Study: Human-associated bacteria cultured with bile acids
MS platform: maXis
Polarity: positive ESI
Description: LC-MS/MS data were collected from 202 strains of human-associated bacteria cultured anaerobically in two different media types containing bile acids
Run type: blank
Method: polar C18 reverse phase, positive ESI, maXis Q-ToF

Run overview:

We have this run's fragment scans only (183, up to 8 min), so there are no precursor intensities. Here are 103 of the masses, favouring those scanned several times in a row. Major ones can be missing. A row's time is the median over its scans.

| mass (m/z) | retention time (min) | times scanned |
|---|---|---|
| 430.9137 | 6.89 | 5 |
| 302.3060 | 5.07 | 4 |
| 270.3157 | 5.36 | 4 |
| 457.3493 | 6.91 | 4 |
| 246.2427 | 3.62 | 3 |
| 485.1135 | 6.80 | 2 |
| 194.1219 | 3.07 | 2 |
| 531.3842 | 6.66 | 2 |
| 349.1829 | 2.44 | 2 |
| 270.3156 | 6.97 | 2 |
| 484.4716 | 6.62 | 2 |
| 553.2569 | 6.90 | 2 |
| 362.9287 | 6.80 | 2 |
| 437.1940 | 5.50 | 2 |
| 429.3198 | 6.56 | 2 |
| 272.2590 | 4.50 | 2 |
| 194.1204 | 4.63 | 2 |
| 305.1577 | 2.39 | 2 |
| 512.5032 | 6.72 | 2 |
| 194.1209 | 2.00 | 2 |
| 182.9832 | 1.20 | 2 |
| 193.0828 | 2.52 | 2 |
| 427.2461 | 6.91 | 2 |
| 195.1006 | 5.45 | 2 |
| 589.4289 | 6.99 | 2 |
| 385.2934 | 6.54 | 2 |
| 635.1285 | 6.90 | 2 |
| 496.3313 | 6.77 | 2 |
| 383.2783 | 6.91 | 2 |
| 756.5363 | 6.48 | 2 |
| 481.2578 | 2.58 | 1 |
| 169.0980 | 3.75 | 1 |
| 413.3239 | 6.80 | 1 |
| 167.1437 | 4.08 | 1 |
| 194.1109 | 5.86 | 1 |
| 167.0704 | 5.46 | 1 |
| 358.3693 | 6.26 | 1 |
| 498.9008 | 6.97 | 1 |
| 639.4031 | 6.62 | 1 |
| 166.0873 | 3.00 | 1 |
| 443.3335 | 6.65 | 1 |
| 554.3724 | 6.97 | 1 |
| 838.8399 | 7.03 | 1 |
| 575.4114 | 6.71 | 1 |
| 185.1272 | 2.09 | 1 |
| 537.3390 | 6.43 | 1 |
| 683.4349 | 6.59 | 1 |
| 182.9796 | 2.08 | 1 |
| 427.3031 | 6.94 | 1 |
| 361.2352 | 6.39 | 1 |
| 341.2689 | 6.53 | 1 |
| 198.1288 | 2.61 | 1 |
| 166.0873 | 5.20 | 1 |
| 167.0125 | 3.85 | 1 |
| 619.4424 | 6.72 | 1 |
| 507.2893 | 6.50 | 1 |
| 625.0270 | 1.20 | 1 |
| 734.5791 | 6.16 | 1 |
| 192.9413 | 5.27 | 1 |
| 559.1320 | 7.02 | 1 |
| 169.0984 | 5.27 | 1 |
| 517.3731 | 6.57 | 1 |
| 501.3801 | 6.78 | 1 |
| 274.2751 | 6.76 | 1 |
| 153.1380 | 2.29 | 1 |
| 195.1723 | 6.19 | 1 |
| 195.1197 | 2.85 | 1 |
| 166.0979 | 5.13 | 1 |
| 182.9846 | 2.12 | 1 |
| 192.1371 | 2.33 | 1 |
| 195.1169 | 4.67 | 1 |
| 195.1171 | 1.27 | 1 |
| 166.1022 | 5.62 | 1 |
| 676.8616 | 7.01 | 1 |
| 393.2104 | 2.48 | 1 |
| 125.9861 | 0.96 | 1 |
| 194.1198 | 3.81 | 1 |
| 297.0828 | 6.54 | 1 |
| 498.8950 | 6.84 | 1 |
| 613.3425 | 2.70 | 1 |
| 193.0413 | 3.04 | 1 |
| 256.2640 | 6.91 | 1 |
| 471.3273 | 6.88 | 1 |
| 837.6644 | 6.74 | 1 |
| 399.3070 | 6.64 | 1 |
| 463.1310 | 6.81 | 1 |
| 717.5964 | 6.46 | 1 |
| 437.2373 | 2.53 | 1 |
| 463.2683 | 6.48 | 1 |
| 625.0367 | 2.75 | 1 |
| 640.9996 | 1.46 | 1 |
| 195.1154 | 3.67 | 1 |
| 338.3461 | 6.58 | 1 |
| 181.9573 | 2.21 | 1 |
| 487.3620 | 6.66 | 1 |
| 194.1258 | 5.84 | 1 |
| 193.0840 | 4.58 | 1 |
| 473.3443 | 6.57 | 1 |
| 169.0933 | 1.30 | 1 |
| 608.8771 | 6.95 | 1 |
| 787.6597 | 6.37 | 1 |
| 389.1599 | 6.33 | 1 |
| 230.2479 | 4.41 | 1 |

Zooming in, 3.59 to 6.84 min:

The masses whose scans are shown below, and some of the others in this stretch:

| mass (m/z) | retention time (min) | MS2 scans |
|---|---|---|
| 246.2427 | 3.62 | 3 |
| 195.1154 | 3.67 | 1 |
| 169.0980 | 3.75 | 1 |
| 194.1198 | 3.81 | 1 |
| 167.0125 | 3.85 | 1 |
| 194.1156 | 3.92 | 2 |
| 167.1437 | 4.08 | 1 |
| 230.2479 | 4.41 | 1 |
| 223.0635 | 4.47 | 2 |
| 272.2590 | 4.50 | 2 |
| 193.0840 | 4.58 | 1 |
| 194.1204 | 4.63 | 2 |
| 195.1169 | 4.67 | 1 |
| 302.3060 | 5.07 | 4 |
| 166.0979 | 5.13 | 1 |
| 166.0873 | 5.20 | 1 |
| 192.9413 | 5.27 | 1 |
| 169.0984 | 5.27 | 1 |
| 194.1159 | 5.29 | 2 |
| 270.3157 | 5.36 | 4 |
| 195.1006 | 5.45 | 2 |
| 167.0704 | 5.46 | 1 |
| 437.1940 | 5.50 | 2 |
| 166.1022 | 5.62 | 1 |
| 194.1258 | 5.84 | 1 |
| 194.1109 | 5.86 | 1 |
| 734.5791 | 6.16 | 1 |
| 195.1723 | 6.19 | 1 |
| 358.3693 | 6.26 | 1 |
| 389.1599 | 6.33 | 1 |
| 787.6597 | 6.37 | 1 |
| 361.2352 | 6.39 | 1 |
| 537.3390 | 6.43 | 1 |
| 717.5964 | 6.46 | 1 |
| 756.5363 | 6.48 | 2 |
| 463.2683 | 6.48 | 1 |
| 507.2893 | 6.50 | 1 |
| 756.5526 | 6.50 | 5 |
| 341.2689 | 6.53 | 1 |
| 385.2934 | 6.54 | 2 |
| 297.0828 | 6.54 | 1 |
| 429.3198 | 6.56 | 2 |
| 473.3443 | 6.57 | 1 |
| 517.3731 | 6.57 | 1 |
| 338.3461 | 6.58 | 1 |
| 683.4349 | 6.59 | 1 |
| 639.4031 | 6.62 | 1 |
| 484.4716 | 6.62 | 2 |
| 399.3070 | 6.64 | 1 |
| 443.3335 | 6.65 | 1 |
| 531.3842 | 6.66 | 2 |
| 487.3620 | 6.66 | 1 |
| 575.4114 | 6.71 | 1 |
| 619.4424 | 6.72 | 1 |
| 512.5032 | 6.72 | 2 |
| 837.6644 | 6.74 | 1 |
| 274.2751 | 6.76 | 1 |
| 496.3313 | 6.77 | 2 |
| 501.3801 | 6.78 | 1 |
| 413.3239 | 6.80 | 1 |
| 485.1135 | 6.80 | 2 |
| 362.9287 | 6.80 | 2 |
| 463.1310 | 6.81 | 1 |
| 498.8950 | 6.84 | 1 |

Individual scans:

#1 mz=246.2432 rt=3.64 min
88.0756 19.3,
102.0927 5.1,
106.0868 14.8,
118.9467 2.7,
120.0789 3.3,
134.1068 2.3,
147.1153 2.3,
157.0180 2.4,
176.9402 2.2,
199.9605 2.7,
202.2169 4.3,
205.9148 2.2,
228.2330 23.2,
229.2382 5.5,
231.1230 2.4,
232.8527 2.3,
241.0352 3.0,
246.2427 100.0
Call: Composition C14H32NO2+; not identified further. A better scan would help confirm this.
Annotated peaks: 88.0756: C4H10NO+; 106.0868: C4H12NO2+; 202.2169: C12H28NO+ loss of C2H4O; 228.2330: C14H30NO+ loss of H2O; 246.2427: C14H32NO2+ precursor

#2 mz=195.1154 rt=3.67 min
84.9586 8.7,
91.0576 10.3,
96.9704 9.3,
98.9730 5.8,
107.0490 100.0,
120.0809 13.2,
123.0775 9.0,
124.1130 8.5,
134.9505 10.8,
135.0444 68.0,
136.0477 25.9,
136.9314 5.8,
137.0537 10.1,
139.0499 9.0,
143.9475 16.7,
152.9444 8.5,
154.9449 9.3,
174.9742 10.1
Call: Small ions: 124.1130 C8H14N+. No confident formula. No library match.

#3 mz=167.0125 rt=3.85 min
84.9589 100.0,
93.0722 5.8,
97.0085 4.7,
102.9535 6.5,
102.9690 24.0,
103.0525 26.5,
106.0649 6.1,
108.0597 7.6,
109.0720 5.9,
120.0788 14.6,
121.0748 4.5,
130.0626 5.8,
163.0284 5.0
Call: Reads as inorganic or metal-containing ion.

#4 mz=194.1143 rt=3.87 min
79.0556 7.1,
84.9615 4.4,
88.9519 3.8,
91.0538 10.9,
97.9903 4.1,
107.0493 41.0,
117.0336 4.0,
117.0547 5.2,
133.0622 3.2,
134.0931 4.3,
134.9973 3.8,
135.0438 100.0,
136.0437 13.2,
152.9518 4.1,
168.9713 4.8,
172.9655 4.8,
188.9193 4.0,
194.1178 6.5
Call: Small ions: 117.0547 C5H9O3+. No confident formula. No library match.

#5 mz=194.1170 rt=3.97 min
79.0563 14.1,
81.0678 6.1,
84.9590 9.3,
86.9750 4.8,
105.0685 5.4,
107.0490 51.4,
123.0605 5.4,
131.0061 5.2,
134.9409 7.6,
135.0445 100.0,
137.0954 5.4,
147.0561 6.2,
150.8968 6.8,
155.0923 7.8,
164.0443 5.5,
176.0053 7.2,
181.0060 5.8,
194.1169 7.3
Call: Composition C11H16NO2+; not identified further. A better scan would help confirm this.
Annotated peaks: 107.0490: C7H7O+ loss of C4H9NO; 135.0445: C8H7O2+ loss of C3H9N; 137.0954: C9H13O+ loss of C2H3NO; 194.1169: C11H16NO2+ precursor

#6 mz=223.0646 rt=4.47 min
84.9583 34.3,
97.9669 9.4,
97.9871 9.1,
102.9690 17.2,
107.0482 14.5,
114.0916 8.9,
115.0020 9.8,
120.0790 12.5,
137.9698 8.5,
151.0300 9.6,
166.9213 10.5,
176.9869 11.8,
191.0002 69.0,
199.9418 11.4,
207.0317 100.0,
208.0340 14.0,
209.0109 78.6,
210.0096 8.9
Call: No confident formula. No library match.

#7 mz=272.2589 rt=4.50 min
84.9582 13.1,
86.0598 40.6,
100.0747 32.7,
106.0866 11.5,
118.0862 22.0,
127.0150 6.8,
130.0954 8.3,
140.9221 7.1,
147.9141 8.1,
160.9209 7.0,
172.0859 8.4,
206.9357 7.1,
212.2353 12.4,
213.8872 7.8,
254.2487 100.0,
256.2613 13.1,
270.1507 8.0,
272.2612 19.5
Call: C16H34NO2+; most likely C16H33NO2 as [M+H]+. No structure assigned.
Annotated peaks: 86.0598: C4H8NO+; 100.0747: C5H10NO+; 106.0866: C4H12NO2+; 118.0862: C5H12NO2+; 254.2487: C16H32NO+ loss of H2O; 272.2612: C16H34NO2+ precursor

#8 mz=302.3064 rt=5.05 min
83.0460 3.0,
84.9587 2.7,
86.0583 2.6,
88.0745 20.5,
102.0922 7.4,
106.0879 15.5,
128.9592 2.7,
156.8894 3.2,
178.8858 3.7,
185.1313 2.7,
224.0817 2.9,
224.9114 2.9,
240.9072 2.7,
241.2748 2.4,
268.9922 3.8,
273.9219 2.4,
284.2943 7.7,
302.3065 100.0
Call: Composition C18H40NO2+; not identified further.

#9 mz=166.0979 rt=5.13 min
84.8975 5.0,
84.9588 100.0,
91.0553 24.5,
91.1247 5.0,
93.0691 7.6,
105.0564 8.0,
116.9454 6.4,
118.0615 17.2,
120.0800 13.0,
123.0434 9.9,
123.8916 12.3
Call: Ion formula probably C8H12N3O+. A better scan would help confirm this. Much of the strong signal is not assigned to this ion.

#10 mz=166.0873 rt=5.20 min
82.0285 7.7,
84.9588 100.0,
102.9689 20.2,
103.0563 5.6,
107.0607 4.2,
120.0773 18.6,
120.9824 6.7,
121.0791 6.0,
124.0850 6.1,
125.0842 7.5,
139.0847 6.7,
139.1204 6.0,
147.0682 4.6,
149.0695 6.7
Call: Composition C9H12NO2+; not identified further. Much of the strong signal is not assigned to this ion.

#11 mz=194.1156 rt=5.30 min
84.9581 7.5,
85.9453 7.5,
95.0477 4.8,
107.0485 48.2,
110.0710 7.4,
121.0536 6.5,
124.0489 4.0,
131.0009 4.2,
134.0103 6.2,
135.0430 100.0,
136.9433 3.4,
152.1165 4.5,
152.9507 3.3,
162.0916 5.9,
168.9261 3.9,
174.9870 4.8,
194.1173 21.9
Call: Neutral losses: C3H9N to 135.0430. No confident formula. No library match.

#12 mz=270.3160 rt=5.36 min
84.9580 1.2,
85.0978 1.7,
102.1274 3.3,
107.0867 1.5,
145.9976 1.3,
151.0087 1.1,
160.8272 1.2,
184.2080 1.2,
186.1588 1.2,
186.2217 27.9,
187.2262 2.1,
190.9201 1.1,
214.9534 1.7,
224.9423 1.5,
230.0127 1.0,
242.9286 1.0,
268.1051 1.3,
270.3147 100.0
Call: Composition C18H40N+; not identified further. A better scan would help confirm this.
Annotated peaks: 102.1274: C6H16N+; 186.2217: C12H28N+ loss of C6H12; 270.3147: C18H40N+ precursor

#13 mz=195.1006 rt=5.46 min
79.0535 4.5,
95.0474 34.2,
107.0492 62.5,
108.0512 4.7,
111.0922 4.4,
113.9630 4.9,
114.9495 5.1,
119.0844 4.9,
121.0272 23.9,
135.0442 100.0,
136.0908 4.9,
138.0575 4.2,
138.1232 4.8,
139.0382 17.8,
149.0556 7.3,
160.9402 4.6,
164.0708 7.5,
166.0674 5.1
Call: C11H15O3+; most likely C11H14O3 as [M+H]+. No structure assigned. A better scan would help confirm this.
Annotated peaks: 79.0535: C6H7+; 107.0492: C7H7O+ loss of C4H8O2; 135.0442: C8H7O2+ loss of C3H8O; 139.0382: C7H7O3+ loss of C4H8

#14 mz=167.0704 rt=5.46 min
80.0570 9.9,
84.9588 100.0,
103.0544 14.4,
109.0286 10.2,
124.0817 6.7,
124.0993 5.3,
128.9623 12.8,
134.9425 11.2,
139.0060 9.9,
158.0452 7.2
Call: C9H11O3+; most likely C9H10O3 as [M+H]+. No structure assigned. Much of the strong signal is not assigned to this ion.

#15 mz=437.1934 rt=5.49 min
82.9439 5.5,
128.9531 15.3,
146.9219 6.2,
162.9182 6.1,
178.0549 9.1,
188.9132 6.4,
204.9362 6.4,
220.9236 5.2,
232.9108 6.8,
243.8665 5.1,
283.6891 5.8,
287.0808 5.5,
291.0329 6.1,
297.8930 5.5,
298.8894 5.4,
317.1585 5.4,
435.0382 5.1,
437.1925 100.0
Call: Ion formula probably C24H30NaO6+. A better scan would help confirm this.

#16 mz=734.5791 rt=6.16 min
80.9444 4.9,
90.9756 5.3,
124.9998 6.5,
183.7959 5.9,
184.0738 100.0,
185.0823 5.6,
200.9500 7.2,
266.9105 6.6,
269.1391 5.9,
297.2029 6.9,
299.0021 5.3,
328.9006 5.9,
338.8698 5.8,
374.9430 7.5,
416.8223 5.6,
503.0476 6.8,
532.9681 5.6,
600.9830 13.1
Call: Tentatively the lipid SM 34:2;O3 (C39H77N2O7P, [M+NH4]+).
Annotated peaks: 124.9998: C2H6O4P+; 184.0738: C5H15NO4P+

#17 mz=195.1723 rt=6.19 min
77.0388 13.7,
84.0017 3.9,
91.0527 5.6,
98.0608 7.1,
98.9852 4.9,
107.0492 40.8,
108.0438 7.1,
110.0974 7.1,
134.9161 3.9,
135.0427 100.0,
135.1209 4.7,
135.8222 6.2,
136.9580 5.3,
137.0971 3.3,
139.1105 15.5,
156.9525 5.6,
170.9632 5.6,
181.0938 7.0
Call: Neutral losses: C4H8 to 139.1105. No confident formula. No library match.

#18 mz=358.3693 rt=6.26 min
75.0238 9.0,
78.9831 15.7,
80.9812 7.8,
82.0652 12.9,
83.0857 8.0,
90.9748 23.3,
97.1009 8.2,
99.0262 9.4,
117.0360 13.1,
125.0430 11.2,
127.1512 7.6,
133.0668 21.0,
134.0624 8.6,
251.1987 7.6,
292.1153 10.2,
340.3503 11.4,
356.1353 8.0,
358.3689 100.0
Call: Ion formula probably C22H48NO2+. A better scan would help confirm this.

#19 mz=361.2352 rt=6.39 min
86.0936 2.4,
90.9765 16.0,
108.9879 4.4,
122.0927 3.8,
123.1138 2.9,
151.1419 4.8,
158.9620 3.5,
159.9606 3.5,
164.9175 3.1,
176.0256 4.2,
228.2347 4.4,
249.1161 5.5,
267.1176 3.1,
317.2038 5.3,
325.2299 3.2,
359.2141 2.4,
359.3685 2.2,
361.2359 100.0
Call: Ion formula probably C20H34NaO4+. A better scan would help confirm this.

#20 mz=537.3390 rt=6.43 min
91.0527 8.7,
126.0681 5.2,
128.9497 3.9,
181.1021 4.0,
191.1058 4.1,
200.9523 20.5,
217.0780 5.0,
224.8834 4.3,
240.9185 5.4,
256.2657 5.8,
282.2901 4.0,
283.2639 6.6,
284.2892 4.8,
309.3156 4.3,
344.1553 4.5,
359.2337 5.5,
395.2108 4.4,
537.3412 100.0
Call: Ion formula probably C28H50NaO8+. A better scan would help confirm this.

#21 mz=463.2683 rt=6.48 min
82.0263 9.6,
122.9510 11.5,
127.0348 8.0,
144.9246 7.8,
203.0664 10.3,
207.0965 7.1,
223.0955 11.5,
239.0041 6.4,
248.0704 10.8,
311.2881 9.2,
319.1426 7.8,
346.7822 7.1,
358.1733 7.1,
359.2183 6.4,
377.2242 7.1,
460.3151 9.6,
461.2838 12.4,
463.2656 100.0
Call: Ion formula probably C24H40NaO7+. A better scan would help confirm this.

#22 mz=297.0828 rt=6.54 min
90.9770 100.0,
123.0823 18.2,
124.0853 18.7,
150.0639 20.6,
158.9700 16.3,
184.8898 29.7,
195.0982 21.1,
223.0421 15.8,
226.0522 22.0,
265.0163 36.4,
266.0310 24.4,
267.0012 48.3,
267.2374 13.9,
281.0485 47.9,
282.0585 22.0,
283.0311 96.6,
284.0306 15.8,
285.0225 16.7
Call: Reads as siloxane background ion. A better scan would help confirm this.

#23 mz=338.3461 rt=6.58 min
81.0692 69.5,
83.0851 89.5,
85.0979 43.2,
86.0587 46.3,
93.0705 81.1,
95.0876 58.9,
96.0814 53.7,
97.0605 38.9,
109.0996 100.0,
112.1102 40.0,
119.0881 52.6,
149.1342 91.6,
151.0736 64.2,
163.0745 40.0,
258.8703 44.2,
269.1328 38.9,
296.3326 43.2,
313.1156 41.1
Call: Small ions: 96.0814 C6H10N+, 93.0705 C7H9+, 83.0851 C6H11+, 81.0692 C6H9+. No confident formula. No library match.

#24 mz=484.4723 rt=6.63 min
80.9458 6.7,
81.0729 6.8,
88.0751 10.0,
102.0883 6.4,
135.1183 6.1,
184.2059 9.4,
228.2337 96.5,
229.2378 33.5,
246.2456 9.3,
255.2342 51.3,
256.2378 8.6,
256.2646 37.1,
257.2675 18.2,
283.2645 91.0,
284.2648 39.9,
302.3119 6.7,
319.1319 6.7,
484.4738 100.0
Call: Composition C30H62NO3+; not identified further. A better scan would help confirm this.

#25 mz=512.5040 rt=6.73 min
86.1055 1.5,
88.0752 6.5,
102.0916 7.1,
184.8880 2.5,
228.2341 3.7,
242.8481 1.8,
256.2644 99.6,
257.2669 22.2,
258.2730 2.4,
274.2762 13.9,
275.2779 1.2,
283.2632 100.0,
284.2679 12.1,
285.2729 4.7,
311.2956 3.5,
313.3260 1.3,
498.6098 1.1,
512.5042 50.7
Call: Composition C32H66NO3+; not identified further. A better scan would help confirm this.
Annotated peaks: 88.0752: C4H10NO+; 102.0916: C5H12NO+; 256.2644: C16H34NO+; 283.2632: C18H35O2+; 512.5042: C32H66NO3+ precursor

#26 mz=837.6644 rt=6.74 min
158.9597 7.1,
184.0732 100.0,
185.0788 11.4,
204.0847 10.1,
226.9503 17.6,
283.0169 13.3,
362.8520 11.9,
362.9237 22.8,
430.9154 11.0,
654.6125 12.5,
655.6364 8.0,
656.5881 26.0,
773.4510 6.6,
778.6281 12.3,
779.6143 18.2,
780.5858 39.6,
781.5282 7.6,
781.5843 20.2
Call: No confident formula. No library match.

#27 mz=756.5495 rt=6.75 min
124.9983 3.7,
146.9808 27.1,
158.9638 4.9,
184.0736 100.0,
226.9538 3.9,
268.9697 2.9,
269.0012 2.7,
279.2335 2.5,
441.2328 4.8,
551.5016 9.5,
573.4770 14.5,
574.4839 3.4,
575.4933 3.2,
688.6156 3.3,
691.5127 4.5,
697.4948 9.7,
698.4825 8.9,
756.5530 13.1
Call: Tentatively the lipid PC 34:3 (C42H78NO8P, [M+H]+). A better scan would help confirm this.
Annotated peaks: 184.0736: C5H15NO4P+; 551.5016: C35H67O4+; 756.5530: C42H79NO8P+ precursor

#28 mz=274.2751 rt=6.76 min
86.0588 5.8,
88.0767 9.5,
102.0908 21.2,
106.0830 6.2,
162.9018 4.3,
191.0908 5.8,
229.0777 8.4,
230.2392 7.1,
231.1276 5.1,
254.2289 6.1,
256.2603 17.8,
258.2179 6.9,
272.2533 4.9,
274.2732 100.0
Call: Composition C16H36NO2+; not identified further.

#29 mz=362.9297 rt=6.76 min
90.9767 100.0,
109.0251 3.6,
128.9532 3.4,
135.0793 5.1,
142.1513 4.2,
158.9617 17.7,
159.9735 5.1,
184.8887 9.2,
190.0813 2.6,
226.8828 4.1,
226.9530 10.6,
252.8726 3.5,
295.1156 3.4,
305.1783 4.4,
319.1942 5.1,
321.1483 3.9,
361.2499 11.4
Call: Reads as salt cluster ion.

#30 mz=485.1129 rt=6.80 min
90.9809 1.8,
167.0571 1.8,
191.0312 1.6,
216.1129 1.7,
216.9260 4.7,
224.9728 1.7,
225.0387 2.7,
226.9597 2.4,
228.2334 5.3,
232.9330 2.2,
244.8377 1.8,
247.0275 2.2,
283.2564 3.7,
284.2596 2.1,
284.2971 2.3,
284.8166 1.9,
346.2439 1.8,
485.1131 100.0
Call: Composition C23H21F3N2NaO3S+; not identified further. Another ion of the same compound would help confirm this.

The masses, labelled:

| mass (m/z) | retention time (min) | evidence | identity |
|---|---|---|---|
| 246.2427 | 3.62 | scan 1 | probably C14H32NO2+ |
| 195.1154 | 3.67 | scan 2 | not assigned |
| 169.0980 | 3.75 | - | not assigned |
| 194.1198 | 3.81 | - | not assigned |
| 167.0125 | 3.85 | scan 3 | probably an inorganic or metal-containing ion |
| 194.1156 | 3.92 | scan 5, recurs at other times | probably C11H16NO2+ (perhaps background, or a peak's tail) |
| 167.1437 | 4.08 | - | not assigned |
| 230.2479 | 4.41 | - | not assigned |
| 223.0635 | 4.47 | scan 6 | not assigned |
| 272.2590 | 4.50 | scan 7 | probably C16H33NO2 [M+H]+ |
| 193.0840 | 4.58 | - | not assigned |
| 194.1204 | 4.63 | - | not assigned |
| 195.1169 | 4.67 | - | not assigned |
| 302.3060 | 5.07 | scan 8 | probably C18H40NO2+ |
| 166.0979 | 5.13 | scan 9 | tentatively C8H12N3O+ (the spectrum may be mixed) |
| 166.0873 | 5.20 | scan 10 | probably C9H12NO2+ (the spectrum may be mixed) |
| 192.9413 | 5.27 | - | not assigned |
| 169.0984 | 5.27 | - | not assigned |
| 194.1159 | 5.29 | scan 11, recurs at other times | not assigned (perhaps background, or a peak's tail) |
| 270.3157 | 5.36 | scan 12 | probably C18H40N+ |
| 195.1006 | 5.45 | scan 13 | probably C11H14O3 [M+H]+ |
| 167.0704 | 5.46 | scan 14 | probably C9H10O3 [M+H]+ (the spectrum may be mixed) |
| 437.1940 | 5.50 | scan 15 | tentatively C24H30NaO6+ |
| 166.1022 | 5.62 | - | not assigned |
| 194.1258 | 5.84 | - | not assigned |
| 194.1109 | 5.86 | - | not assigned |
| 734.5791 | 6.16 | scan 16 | tentatively SM 34:2;O3, C39H77N2O7P [M+NH4]+ |
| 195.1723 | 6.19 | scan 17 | not assigned |
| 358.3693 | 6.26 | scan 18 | tentatively C22H48NO2+ |
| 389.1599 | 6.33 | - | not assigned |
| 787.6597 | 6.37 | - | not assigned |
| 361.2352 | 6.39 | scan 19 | tentatively C20H34NaO4+ |
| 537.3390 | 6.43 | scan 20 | tentatively C28H50NaO8+ |
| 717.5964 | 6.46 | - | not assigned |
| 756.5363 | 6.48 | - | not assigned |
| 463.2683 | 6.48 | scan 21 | tentatively C24H40NaO7+ |
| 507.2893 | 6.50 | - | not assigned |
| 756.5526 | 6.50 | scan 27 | tentatively PC 34:3, C42H78NO8P [M+H]+ |
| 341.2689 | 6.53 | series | likely a PEG-type polymer or detergent, in a series 44.026 Da apart in neutral mass |
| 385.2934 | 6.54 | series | likely a PEG-type polymer or detergent, in a series 44.026 Da apart in neutral mass |
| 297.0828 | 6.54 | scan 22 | probably a siloxane background ion |
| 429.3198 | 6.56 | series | likely a PEG-type polymer or detergent, in a series 44.026 Da apart in neutral mass |
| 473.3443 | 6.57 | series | likely a PEG-type polymer or detergent, in a series 44.026 Da apart in neutral mass |
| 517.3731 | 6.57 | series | likely a PEG-type polymer or detergent, in a series 44.026 Da apart in neutral mass |
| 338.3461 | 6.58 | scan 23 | not assigned |
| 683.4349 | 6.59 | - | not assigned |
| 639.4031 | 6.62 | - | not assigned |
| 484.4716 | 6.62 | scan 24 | probably C30H62NO3+ |
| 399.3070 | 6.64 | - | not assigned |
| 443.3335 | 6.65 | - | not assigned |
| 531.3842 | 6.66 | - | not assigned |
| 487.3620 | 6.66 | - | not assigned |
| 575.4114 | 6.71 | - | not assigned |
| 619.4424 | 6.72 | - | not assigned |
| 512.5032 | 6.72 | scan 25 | probably C32H66NO3+ |
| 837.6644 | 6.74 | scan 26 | not assigned |
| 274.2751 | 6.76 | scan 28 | probably C16H36NO2+ |
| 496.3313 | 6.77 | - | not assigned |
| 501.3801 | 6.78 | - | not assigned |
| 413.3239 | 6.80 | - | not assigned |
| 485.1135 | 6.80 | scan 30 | probably C23H21F3N2NaO3S+ |
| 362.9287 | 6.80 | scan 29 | probably a salt cluster ion |
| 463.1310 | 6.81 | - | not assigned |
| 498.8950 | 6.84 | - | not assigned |